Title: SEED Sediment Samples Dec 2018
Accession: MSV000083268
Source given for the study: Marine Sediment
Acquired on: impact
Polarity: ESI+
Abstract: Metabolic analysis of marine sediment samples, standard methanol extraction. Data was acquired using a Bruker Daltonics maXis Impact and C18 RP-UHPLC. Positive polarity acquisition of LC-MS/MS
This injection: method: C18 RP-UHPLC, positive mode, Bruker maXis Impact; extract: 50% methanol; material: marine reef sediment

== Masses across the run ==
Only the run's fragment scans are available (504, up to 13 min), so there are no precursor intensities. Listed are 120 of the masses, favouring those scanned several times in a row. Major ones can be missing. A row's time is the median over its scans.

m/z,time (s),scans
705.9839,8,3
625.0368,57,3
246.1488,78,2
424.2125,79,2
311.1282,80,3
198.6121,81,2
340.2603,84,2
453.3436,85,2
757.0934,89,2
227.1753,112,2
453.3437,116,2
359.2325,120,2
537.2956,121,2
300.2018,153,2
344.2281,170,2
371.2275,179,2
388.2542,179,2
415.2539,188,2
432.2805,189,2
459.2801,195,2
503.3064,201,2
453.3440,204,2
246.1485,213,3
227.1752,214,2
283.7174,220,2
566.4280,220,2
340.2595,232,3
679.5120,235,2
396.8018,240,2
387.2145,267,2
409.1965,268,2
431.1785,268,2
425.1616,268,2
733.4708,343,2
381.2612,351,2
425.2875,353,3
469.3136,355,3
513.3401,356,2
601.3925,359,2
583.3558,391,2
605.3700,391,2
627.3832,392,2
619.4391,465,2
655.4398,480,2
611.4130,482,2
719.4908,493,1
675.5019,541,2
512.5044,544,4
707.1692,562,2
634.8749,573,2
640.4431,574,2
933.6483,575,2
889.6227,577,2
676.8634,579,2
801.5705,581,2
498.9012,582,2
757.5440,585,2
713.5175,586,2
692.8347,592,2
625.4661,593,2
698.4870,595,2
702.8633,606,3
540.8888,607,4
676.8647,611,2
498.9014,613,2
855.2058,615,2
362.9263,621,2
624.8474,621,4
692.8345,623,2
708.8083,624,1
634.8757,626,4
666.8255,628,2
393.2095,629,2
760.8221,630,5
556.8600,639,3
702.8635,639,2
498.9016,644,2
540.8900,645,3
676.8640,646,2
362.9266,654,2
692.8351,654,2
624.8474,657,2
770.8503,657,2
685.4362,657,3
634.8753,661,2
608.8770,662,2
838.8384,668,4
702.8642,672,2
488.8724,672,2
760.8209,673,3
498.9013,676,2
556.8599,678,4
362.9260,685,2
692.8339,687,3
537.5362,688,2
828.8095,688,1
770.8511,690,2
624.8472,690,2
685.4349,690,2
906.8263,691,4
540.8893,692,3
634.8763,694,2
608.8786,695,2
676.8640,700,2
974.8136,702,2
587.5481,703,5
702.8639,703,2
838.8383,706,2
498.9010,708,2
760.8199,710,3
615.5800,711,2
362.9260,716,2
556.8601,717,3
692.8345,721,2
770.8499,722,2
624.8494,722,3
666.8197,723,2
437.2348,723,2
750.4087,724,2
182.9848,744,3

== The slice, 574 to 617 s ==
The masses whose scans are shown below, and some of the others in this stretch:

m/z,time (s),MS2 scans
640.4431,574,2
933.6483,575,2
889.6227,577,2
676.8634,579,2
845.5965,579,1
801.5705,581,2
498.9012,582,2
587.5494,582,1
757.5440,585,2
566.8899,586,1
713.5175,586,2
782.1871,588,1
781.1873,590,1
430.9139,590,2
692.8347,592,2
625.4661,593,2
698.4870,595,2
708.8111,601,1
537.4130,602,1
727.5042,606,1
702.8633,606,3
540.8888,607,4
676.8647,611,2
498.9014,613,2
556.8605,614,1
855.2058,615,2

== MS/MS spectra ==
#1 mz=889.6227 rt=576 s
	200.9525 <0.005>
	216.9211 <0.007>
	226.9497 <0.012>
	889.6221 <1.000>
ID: Best ion formula, uncertain: C46H90NaO14+. This scan alone may not settle the call.

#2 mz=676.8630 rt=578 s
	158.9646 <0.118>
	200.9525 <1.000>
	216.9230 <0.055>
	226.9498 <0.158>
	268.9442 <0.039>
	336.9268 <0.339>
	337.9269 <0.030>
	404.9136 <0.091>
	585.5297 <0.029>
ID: Reads as inorganic or metal-containing ion. Confidence 0.80.

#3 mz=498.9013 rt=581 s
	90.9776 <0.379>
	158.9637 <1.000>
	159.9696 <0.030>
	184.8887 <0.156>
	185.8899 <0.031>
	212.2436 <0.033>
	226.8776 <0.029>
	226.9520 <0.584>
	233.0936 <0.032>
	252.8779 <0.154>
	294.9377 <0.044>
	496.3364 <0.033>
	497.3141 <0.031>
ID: Reads as salt cluster ion. Confidence 0.96.

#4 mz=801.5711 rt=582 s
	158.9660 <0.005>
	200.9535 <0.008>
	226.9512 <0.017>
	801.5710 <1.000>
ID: Best ion formula, uncertain: C42H82NaO12+. This ion alone may not settle the call.

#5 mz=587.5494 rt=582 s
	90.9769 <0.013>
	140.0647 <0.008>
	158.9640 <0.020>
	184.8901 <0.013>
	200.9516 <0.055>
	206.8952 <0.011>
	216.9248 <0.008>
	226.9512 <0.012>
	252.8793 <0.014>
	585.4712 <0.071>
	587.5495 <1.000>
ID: Reads as inorganic or metal-containing ion. Confidence 0.80.

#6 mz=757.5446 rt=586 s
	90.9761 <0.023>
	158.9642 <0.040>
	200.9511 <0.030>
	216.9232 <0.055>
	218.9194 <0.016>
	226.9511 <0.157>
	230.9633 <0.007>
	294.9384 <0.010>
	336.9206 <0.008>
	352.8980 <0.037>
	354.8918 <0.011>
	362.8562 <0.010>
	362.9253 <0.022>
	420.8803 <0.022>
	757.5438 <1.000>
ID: Best ion formula, uncertain: C40H78NaO11+. This ion alone may not settle the call.

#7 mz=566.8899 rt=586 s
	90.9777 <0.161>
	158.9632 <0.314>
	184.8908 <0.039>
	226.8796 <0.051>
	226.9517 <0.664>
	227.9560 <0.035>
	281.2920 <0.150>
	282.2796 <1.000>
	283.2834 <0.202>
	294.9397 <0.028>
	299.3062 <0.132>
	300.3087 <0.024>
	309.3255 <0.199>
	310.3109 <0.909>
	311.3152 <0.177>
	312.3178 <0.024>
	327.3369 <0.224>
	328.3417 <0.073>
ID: Reads as salt cluster ion. Confidence 0.82.

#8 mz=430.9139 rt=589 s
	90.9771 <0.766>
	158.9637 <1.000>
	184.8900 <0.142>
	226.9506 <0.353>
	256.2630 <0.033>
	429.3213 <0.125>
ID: Reads as salt cluster ion. Confidence 0.84.

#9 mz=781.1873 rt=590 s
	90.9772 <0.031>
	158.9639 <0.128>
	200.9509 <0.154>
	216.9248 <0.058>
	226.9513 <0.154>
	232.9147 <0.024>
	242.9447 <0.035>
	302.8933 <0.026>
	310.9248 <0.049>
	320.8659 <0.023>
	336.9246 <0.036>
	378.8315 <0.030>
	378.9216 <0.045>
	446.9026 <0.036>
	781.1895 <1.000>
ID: Reads as siloxane background ion. This scan alone may not settle the call. Confidence 0.93.

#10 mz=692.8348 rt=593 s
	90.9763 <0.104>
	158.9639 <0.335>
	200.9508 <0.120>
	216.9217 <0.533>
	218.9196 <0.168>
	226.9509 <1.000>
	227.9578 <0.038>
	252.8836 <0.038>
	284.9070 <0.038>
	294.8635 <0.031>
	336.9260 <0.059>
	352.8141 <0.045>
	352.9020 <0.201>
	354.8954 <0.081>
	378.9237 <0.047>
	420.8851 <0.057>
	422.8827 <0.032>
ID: Reads as inorganic or metal-containing ion. Confidence 0.80.

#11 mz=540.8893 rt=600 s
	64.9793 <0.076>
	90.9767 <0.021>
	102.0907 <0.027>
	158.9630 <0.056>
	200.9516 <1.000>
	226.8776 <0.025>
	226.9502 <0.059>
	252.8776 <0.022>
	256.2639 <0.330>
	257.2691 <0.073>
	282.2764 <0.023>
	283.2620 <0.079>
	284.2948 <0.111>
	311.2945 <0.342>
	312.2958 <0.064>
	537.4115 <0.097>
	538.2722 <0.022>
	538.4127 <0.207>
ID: Reads as inorganic or metal-containing ion. Confidence 0.80.

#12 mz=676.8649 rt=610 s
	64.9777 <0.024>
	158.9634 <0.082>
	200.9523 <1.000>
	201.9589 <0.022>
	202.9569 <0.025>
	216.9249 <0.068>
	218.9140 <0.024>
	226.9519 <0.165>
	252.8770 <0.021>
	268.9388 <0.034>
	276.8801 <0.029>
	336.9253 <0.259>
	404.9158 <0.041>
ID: Reads as inorganic or metal-containing ion. Confidence 0.80.

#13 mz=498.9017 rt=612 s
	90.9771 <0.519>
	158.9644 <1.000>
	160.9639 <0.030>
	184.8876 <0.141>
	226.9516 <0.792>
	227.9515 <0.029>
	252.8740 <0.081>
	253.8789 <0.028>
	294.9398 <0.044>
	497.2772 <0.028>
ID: Reads as salt cluster ion. Confidence 0.96.

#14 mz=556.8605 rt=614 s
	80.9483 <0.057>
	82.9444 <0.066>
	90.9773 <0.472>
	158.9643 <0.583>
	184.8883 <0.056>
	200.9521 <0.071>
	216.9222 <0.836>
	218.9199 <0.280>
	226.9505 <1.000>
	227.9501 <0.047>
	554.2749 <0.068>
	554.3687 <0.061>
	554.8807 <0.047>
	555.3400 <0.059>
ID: Reads as inorganic or metal-containing ion. Confidence 0.80.

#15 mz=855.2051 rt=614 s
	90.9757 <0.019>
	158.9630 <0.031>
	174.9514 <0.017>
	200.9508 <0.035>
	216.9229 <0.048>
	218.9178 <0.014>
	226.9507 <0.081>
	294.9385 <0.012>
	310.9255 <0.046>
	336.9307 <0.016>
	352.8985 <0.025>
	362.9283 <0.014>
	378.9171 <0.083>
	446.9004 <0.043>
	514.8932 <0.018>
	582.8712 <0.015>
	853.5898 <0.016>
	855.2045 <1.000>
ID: Reads as siloxane background ion. This scan alone may not settle the call. Confidence 0.84.

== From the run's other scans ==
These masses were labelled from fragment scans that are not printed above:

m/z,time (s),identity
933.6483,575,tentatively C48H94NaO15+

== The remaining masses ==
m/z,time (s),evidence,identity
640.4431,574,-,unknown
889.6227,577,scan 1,tentatively C46H90NaO14+
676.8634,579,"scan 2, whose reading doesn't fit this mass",unknown
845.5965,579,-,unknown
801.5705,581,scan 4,tentatively C42H82NaO12+
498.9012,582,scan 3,probably a salt cluster ion
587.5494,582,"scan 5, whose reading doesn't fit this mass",unknown
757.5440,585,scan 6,tentatively C40H78NaO11+
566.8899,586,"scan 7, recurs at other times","probably a salt cluster ion (perhaps background, or a peak's tail)"
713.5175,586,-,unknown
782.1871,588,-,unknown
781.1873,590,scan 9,probably a siloxane background ion
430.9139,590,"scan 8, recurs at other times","probably a salt cluster ion (perhaps background, or a peak's tail)"
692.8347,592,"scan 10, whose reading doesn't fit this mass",unknown
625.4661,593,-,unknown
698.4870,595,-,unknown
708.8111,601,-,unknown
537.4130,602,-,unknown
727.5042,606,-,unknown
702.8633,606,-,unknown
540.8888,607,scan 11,probably an inorganic or metal-containing ion
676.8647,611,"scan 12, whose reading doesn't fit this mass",unknown
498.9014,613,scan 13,probably a salt cluster ion
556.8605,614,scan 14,probably an inorganic or metal-containing ion
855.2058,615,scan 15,probably a siloxane background ion